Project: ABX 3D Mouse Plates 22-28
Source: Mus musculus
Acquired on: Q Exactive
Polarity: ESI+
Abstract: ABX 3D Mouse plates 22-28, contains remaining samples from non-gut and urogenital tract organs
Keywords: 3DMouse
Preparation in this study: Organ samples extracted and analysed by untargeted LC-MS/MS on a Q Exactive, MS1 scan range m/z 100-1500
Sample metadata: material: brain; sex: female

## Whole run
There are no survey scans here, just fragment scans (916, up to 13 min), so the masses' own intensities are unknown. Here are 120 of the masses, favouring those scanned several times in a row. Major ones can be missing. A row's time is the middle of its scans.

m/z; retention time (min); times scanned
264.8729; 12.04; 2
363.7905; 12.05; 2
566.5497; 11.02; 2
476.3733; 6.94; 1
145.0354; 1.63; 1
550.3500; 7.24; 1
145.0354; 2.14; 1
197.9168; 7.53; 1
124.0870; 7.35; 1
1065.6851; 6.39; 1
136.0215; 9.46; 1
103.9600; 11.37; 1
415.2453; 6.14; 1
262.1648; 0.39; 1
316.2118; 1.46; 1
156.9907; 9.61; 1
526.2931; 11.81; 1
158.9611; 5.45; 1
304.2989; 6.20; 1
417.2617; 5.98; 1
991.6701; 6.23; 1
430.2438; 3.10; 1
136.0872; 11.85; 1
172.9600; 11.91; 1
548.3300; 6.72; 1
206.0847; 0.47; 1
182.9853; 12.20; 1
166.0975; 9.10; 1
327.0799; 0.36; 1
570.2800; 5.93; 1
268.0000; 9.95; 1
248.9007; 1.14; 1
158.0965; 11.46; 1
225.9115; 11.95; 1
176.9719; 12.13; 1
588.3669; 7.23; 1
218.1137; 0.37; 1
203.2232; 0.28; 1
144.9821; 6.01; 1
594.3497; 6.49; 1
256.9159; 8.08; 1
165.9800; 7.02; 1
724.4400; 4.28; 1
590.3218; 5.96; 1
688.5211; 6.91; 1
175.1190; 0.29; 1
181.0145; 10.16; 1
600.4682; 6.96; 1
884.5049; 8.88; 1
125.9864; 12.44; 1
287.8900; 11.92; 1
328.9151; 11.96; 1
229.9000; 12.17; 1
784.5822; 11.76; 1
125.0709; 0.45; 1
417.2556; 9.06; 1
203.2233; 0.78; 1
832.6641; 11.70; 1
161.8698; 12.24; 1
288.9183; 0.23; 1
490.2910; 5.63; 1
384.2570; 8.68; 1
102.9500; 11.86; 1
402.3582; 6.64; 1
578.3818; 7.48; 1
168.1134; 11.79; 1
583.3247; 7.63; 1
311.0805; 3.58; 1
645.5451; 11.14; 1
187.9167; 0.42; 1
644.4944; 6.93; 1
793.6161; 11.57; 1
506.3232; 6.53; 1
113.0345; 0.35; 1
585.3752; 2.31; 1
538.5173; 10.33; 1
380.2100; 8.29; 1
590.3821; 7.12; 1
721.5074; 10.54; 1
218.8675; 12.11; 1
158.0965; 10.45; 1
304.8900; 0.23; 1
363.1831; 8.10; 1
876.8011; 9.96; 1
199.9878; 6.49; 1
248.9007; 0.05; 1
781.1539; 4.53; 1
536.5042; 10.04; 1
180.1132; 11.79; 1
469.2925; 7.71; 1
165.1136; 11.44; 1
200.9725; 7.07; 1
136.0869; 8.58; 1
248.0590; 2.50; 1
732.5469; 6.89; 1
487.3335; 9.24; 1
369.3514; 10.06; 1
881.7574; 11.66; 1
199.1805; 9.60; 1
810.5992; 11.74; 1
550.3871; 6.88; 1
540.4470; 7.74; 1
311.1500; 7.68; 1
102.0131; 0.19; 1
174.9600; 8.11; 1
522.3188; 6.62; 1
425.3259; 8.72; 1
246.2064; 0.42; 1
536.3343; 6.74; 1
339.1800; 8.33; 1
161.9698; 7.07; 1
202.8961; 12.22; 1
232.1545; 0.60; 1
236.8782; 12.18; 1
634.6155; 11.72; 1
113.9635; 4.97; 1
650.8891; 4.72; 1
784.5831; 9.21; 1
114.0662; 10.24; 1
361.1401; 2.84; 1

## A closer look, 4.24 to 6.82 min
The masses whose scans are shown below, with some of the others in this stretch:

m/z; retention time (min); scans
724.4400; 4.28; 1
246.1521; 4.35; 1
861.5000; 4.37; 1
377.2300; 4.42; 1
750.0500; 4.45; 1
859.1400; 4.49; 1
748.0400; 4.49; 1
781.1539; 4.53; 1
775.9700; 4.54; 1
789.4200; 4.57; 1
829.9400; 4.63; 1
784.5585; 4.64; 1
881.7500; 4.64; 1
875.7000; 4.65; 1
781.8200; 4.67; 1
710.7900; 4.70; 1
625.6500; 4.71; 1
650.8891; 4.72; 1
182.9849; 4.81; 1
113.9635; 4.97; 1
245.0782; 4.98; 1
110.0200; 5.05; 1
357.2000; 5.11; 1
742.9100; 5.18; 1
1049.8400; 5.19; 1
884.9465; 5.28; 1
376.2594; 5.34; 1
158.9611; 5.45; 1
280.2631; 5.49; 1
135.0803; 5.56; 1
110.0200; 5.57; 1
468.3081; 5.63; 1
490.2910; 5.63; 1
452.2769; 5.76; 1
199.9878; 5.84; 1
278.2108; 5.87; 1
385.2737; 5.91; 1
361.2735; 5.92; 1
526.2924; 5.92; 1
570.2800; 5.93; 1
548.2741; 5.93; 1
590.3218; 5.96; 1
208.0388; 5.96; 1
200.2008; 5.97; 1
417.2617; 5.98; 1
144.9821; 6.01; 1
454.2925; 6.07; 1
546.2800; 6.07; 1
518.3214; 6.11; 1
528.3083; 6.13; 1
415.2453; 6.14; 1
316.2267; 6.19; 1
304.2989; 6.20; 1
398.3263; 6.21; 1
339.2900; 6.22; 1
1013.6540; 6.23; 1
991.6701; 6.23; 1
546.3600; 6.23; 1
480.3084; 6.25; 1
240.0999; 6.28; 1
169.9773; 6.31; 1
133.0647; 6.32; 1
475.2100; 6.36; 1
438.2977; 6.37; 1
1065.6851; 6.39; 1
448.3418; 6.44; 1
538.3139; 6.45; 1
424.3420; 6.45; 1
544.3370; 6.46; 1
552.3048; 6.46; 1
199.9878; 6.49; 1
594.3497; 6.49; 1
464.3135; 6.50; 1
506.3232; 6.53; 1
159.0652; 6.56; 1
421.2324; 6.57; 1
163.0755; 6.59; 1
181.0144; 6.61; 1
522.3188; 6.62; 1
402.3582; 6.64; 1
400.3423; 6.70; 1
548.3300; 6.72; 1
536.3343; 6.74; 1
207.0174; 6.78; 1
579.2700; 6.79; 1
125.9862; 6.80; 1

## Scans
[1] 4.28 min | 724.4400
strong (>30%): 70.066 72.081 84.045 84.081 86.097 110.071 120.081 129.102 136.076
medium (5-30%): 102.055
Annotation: Low-mass fragments fit 136.076 C8H10NO+, 129.102 C6H13N2O+, 120.081 C8H10N+, 110.071 C5H8N3+, 102.055 C4H8NO2+, 86.097 C5H12N+, 84.081 C5H10N+, 84.045 C4H6NO+, 72.081 C4H10N+, 70.066 C4H8N+. Formula: undetermined. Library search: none.

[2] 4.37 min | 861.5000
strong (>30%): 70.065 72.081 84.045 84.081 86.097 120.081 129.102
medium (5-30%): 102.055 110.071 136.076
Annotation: Low-mass fragments fit 136.076 C8H10NO+, 129.102 C6H13N2O+, 120.081 C8H10N+, 110.071 C5H8N3+, 102.055 C4H8NO2+, 86.097 C5H12N+, 84.081 C5H10N+, 84.045 C4H6NO+, 72.081 C4H10N+, 70.065 C4H8N+. Formula: undetermined. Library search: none.

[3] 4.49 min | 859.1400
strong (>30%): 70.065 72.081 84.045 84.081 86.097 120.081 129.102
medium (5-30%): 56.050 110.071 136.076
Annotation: Low-mass fragments fit 136.076 C8H10NO+, 129.102 C6H13N2O+, 120.081 C8H10N+, 110.071 C5H8N3+, 86.097 C5H12N+, 84.081 C5H10N+, 84.045 C4H6NO+, 72.081 C4H10N+, 70.065 C4H8N+, 56.050 C3H6N+. Formula: undetermined. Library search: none.

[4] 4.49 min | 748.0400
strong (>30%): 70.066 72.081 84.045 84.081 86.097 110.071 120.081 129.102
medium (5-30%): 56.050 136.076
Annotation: Low-mass fragments fit 136.076 C8H10NO+, 129.102 C6H13N2O+, 120.081 C8H10N+, 110.071 C5H8N3+, 86.097 C5H12N+, 84.081 C5H10N+, 84.045 C4H6NO+, 72.081 C4H10N+, 70.066 C4H8N+, 56.050 C3H6N+. Formula: undetermined. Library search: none.

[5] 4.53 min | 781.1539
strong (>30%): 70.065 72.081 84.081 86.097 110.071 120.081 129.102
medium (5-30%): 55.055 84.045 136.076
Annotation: Low-mass fragments fit 136.076 C8H10NO+, 129.102 C6H13N2O+, 120.081 C8H10N+, 110.071 C5H8N3+, 86.097 C5H12N+, 84.081 C5H10N+, 84.045 C4H6NO+, 72.081 C4H10N+, 70.065 C4H8N+, 55.055 C4H7+. Formula: undetermined. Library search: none.

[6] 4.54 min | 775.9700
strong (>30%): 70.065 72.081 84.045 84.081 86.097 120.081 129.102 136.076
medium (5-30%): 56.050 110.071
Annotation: Low-mass fragments fit 136.076 C8H10NO+, 129.102 C6H13N2O+, 120.081 C8H10N+, 110.071 C5H8N3+, 86.097 C5H12N+, 84.081 C5H10N+, 84.045 C4H6NO+, 72.081 C4H10N+, 70.065 C4H8N+, 56.050 C3H6N+. Formula: undetermined. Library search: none.

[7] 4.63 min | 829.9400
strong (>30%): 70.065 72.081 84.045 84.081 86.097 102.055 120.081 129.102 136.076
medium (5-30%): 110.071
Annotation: Low-mass fragments fit 136.076 C8H10NO+, 129.102 C6H13N2O+, 120.081 C8H10N+, 110.071 C5H8N3+, 102.055 C4H8NO2+, 86.097 C5H12N+, 84.081 C5H10N+, 84.045 C4H6NO+, 72.081 C4H10N+, 70.065 C4H8N+. Formula: undetermined. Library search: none.

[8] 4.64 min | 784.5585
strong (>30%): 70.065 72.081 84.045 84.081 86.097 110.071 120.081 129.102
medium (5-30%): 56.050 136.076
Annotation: Low-mass fragments fit 136.076 C8H10NO+, 129.102 C6H13N2O+, 120.081 C8H10N+, 110.071 C5H8N3+, 86.097 C5H12N+, 84.081 C5H10N+, 84.045 C4H6NO+, 72.081 C4H10N+, 70.065 C4H8N+, 56.050 C3H6N+. Formula: undetermined. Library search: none.

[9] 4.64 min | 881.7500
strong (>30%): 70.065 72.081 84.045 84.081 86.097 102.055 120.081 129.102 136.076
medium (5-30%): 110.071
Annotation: Low-mass fragments fit 136.076 C8H10NO+, 129.102 C6H13N2O+, 120.081 C8H10N+, 110.071 C5H8N3+, 102.055 C4H8NO2+, 86.097 C5H12N+, 84.081 C5H10N+, 84.045 C4H6NO+, 72.081 C4H10N+, 70.065 C4H8N+. Formula: undetermined. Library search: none.

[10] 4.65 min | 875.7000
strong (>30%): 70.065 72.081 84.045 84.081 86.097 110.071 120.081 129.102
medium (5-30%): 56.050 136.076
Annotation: Low-mass fragments fit 136.076 C8H10NO+, 129.102 C6H13N2O+, 120.081 C8H10N+, 110.071 C5H8N3+, 86.097 C5H12N+, 84.081 C5H10N+, 84.045 C4H6NO+, 72.081 C4H10N+, 70.065 C4H8N+, 56.050 C3H6N+. Formula: undetermined. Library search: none.

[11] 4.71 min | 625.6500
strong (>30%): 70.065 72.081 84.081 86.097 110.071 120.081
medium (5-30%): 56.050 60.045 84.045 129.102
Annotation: Low-mass fragments fit 129.102 C6H13N2O+, 120.081 C8H10N+, 110.071 C5H8N3+, 86.097 C5H12N+, 84.081 C5H10N+, 84.045 C4H6NO+, 72.081 C4H10N+, 70.065 C4H8N+, 60.045 C2H6NO+, 56.050 C3H6N+. Formula: undetermined. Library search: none.

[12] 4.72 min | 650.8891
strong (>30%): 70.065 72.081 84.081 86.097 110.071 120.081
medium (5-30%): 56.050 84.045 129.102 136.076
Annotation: Low-mass fragments fit 136.076 C8H10NO+, 129.102 C6H13N2O+, 120.081 C8H10N+, 110.071 C5H8N3+, 86.097 C5H12N+, 84.081 C5H10N+, 84.045 C4H6NO+, 72.081 C4H10N+, 70.065 C4H8N+, 56.050 C3H6N+. Formula: undetermined. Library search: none.

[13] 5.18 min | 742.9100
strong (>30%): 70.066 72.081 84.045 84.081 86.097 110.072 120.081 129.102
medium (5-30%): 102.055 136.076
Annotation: Low-mass fragments fit 136.076 C8H10NO+, 129.102 C6H13N2O+, 120.081 C8H10N+, 110.072 C5H8N3+, 102.055 C4H8NO2+, 86.097 C5H12N+, 84.081 C5H10N+, 84.045 C4H6NO+, 72.081 C4H10N+, 70.066 C4H8N+. Formula: undetermined. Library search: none.

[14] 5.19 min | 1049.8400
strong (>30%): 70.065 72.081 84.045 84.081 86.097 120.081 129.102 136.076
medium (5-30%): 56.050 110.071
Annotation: Low-mass fragments fit 136.076 C8H10NO+, 120.081 C8H10N+, 110.071 C5H8N3+, 86.097 C5H12N+, 84.081 C5H10N+, 84.045 C4H6NO+, 72.081 C4H10N+, 70.065 C4H8N+, 56.050 C3H6N+. Formula: undetermined. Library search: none.

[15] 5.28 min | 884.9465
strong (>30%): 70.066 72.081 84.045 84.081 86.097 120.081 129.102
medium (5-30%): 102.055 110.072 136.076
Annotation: Low-mass fragments fit 136.076 C8H10NO+, 129.102 C6H13N2O+, 120.081 C8H10N+, 110.072 C5H8N3+, 102.055 C4H8NO2+, 86.097 C5H12N+, 84.081 C5H10N+, 84.045 C4H6NO+, 72.081 C4H10N+, 70.066 C4H8N+. Formula: undetermined. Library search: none.

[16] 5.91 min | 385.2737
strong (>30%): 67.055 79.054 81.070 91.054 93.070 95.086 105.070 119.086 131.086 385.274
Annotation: The ion is C25H37O3+.
Fragment ions:
385.274 C25H37O3+ (precursor)
131.086 C10H11+
119.086 C9H11+
105.070 C8H9+
95.086 C7H11+
93.070 C7H9+
91.054 C7H7+
81.070 C6H9+
79.054 C6H7+
67.055 C5H7+

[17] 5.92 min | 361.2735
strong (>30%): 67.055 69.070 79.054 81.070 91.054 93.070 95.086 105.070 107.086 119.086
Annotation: The ion is C23H37O3+.
Fragment ions:
119.086 C9H11+
107.086 C8H11+
105.070 C8H9+
95.086 C7H11+
93.070 C7H9+
91.054 C7H7+
81.070 C6H9+
79.054 C6H7+
69.070 C5H9+
67.055 C5H7+

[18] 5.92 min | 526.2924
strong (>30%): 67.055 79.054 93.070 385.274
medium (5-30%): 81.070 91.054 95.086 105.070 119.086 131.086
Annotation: lysophosphatidylethanolamine; LPE 22:6; C27H44NO7P; [M+H]+.
Fragment ions:
385.274 C25H37O3+ loss of C2H8NO4P
131.086 C10H11+
119.086 C9H11+
105.070 C8H9+
95.086 C7H11+
93.070 C7H9+
91.054 C7H7+
81.070 C6H9+
79.054 C6H7+
67.055 C5H7+

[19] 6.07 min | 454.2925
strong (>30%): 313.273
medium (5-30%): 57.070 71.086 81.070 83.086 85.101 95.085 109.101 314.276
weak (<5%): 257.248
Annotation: lysophosphatidylethanolamine; LPE 16:0; C21H44NO7P; [M+H]+.
Fragment ions:
313.273 C19H37O3+ loss of C2H8NO4P
257.248 C16H33O2+ loss of C5H12NO5P
109.101 C8H13+
95.085 C7H11+
85.101 C6H13+
83.086 C6H11+
81.070 C6H9+
71.086 C5H11+
57.070 C4H9+

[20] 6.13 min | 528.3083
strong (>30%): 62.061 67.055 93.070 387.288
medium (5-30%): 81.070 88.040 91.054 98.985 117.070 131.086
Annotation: Lipid: LPE 22:5 (C27H46NO7P, [M+H]+). Double-bond position and branching are not determined.
Fragment ions:
387.288 C25H39O3+ loss of C2H8NO4P
131.086 C10H11+
117.070 C9H9+
98.985 H4O4P+
93.070 C7H9+
91.054 C7H7+
88.040 C3H6NO2+
81.070 C6H9+
67.055 C5H7+
62.061 C2H8NO+

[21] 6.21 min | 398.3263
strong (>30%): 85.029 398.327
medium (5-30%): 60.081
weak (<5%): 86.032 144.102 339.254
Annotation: The ion is C23H44NO4+. Class: Fatty Acyls.
Fragment ions:
398.327 C23H44NO4+ (precursor)
85.029 C4H5O2+
60.081 C3H10N+

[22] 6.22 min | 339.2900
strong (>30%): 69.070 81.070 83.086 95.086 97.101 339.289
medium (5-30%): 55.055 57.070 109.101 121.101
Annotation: The ion is C21H39O3+. Class: Glycerolipids.
Fragment ions:
339.289 C21H39O3+ (precursor)
121.101 C9H13+
109.101 C8H13+
97.101 C7H13+
95.086 C7H11+
83.086 C6H11+
81.070 C6H9+
69.070 C5H9+
57.070 C4H9+
55.055 C4H7+

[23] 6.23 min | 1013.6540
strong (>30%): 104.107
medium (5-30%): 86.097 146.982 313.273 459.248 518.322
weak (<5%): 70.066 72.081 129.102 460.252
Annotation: The ion is C48H100N2NaO14P2+. Class: Glycerophospholipids.
Fragment ions:
518.322 C24H50NNaO7P+
146.982 C2H5NaO4P+
104.107 C5H14NO+
86.097 C5H12N+

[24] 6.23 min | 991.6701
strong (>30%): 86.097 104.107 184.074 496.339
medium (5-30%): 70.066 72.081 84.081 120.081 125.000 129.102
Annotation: The ion is C48H101N2O14P2+. Class: Glycerophospholipids.
Fragment ions:
496.339 C24H51NO7P+
184.074 C5H15NO4P+
129.102 C6H13N2O+
125.000 C2H6O4P+
120.081 C8H10N+
104.107 C5H14NO+
86.097 C5H12N+
84.081 C5H10N+
72.081 C4H10N+
70.066 C4H8N+

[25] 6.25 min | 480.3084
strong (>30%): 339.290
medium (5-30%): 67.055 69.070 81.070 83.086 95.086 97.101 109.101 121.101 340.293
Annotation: Lipid: LPE 18:1 (C23H46NO7P, [M+H]+). Double-bond position and branching are not determined.
Fragment ions:
339.290 C21H39O3+ loss of C2H8NO4P
121.101 C9H13+
109.101 C8H13+
97.101 C7H13+
95.086 C7H11+
83.086 C6H11+
81.070 C6H9+
69.070 C5H9+
67.055 C5H7+

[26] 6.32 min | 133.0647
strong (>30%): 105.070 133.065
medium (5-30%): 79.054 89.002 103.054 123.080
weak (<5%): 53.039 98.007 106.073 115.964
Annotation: The ion is C9H9O+. Class: Benzene and substituted derivatives.
Fragment ions:
133.065 C9H9O+ (precursor)
105.070 C8H9+ loss of CO
103.054 C8H7+ loss of CH2O
79.054 C6H7+ loss of C3H2O
53.039 C4H5+ loss of C5H4O

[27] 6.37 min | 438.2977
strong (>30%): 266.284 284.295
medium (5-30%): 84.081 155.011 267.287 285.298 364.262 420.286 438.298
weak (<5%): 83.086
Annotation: LPE O-16:1, C21H44NO6P, [M+H]+ (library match). Double-bond position and branching are not determined. (ether lysophosphatidylethanolamine).
Fragment ions:
438.298 C21H45NO6P+ (precursor)
420.286 C21H43NO5P+ loss of H2O
364.262 C18H39NO4P+ loss of C3H6O2
284.295 C18H38NO+ loss of C3H7O5P
266.284 C18H36N+ loss of C3H9O6P
155.011 C3H8O5P+
84.081 C5H10N+
83.086 C6H11+

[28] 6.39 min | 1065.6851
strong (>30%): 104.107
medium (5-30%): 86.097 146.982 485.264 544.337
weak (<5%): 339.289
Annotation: The ion is C52H104N2NaO14P2+. Class: Glycerophospholipids.
Fragment ions:
146.982 C2H5NaO4P+
104.107 C5H14NO+
86.097 C5H12N+

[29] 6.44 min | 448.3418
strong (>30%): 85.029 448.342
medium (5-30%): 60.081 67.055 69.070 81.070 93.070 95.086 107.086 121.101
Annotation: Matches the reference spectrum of CAR 20:4: C27H45NO4, ion [M+H]+. Belongs to acylcarnitine.
Fragment ions:
448.342 C27H46NO4+ (precursor)
121.101 C9H13+
107.086 C8H11+
95.086 C7H11+
93.070 C7H9+
85.029 C4H5O2+
81.070 C6H9+
69.070 C5H9+
67.055 C5H7+
60.081 C3H10N+

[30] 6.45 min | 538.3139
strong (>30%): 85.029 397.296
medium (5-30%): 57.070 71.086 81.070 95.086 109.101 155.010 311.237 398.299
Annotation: The ion is C25H49NO9P+. Class: Glycerophospholipids.
Fragment ions:
397.296 C23H41O5+ loss of C2H8NO4P
311.237 C22H31O+
155.010 C3H8O5P+
109.101 C8H13+
95.086 C7H11+
85.029 C4H5O2+
81.070 C6H9+
71.086 C5H11+
57.070 C4H9+

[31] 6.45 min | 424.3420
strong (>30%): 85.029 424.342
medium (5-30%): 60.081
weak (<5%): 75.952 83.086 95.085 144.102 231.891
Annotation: The ion is C25H46NO4+. Class: Fatty Acyls.
Fragment ions:
424.342 C25H46NO4+ (precursor)
144.102 C7H14NO2+
85.029 C4H5O2+
83.086 C6H11+
60.081 C3H10N+

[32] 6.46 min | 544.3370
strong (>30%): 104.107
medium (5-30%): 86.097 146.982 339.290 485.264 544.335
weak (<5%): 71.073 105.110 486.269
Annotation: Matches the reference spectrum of LPC 18:1: C26H52NO7P, ion [M+Na]+. (lysophosphatidylcholine).
Fragment ions:
544.335 C26H52NNaO7P+ (precursor)
485.264 C23H43NaO7P+ loss of C3H9N
339.290 C21H39O3+
146.982 C2H5NaO4P+
104.107 C5H14NO+
86.097 C5H12N+

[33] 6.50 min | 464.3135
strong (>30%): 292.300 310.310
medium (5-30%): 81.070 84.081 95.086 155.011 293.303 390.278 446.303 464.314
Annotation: Ion C23H47NO6P+, likely [M+H]+ of C23H46NO6P; structure open. Class: Glycerophospholipids.
Fragment ions:
464.314 C23H47NO6P+ (precursor)
446.303 C23H45NO5P+ loss of H2O
390.278 C20H41NO4P+ loss of C3H6O2
310.310 C20H40NO+ loss of C3H7O5P
292.300 C20H38N+ loss of C3H9O6P
155.011 C3H8O5P+
95.086 C7H11+
84.081 C5H10N+
81.070 C6H9+
Structure candidates for C23H46NO6P [M+H]+, most likely first:
CCCCCC=CCC=CCCCCCCCCNCCOP(=O)(O)OCC(O)CO (in silico): 0.13
none of these: 0.87

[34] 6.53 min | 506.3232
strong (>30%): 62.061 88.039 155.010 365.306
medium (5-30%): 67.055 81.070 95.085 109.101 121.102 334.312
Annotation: lysophosphatidylethanolamine; LPE 20:2; C25H48NO7P; [M+H]+.
Fragment ions:
365.306 C23H41O3+ loss of C2H8NO4P
155.010 C3H8O5P+
121.102 C9H13+
109.101 C8H13+
95.085 C7H11+
88.039 C3H6NO2+
81.070 C6H9+
67.055 C5H7+
62.061 C2H8NO+

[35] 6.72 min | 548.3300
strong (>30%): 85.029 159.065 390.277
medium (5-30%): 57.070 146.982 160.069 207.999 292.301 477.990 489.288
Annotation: Low-mass fragments fit 85.029 C4H5O2+, 57.070 C4H9+. Formula: undetermined. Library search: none.

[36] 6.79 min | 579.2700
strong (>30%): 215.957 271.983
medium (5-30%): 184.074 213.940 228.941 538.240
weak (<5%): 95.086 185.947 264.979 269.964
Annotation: Ion formula probably C28H45NaO9P+. This ion alone may not settle the call.

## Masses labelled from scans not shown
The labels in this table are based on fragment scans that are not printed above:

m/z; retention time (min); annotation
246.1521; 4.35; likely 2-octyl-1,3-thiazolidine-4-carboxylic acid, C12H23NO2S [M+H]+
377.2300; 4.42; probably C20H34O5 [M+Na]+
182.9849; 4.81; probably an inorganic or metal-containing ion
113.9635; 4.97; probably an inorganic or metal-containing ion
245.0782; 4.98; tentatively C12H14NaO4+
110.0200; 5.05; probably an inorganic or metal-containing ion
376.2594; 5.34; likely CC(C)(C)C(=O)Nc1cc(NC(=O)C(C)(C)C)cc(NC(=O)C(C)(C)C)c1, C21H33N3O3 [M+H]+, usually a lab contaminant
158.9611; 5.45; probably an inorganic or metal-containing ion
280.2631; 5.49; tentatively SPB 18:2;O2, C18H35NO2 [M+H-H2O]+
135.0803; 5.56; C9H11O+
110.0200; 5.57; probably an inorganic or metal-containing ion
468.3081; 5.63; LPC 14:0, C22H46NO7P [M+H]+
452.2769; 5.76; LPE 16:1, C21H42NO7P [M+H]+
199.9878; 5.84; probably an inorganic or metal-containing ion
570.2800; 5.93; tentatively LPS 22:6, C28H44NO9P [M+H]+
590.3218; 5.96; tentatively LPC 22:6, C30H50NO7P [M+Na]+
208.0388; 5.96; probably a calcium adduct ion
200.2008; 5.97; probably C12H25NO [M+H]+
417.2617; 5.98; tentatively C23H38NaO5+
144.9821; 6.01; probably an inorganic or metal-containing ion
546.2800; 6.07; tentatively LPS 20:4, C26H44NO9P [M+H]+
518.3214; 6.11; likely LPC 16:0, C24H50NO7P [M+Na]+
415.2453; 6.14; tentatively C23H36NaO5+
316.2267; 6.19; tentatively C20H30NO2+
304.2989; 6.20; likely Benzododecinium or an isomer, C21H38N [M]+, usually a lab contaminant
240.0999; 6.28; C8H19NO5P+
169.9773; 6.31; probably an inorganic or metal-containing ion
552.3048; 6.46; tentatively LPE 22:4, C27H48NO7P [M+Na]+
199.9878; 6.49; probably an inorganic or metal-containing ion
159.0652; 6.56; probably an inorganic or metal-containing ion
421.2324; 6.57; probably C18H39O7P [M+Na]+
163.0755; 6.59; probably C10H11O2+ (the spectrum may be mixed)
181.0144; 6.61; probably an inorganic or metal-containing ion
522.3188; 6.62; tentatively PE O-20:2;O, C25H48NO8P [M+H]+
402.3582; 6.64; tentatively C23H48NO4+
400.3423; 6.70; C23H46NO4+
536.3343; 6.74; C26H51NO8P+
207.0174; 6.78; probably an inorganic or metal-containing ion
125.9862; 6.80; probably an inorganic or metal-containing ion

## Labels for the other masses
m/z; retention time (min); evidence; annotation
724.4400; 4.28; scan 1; not assigned
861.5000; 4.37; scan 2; not assigned
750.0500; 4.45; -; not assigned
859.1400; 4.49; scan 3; not assigned
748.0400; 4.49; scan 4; not assigned
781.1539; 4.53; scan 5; not assigned
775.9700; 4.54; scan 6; not assigned
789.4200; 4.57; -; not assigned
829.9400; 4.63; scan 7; not assigned
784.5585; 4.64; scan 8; not assigned
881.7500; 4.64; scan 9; not assigned
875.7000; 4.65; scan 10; not assigned
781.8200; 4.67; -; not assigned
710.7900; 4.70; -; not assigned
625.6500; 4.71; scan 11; not assigned
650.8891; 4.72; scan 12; not assigned
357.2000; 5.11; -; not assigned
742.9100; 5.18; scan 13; not assigned
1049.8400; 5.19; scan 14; not assigned
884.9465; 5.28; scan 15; not assigned
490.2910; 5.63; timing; probably [M+Na]+ of the molecule that gives 468.3081 (LPC 14:0)
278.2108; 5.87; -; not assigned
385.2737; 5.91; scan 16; C25H37O3+
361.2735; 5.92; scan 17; C23H37O3+
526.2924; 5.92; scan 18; LPE 22:6, C27H44NO7P [M+H]+
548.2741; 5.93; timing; probably [M+Na]+ of the molecule that gives 526.2924 (LPE 22:6)
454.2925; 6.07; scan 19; LPE 16:0, C21H44NO7P [M+H]+
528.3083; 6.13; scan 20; LPE 22:5, C27H46NO7P [M+H]+
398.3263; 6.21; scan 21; C23H44NO4+
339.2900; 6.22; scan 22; C21H39O3+
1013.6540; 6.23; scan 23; C48H100N2NaO14P2+
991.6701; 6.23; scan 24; C48H101N2O14P2+
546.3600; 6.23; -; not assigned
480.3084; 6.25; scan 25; LPE 18:1, C23H46NO7P [M+H]+
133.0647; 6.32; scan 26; C9H9O+
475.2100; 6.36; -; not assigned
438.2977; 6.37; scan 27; putatively LPE O-16:1, C21H44NO6P [M+H]+
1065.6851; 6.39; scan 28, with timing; probably [2M+Na]+ of the molecule that gives 544.3370 (putatively LPC 18:1)
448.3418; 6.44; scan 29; putatively CAR 20:4, C27H45NO4 [M+H]+
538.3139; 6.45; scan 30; C25H49NO9P+
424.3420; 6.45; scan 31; C25H46NO4+
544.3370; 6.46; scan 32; putatively LPC 18:1, C26H52NO7P [M+Na]+
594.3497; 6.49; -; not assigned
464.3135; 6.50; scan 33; probably C23H46NO6P [M+H]+
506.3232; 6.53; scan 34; LPE 20:2, C25H48NO7P [M+H]+
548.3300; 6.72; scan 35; not assigned
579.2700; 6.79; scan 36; tentatively C28H45NaO9P+

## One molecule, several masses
- At 5.63 min, 2 masses probably come from one molecule, LPC 14:0 (C22H46NO7P): 468.3081 [M+H]+ and 490.2910 [M+Na]+.
- At 5.92 min, 2 masses probably come from one molecule, LPE 22:6 (C27H44NO7P): 526.2924 [M+H]+ and 548.2741 [M+Na]+.
- At 6.46 min, 2 masses probably come from one molecule, putatively LPC 18:1 (C26H52NO7P): 544.3370 [M+Na]+ and 1065.6851 [2M+Na]+.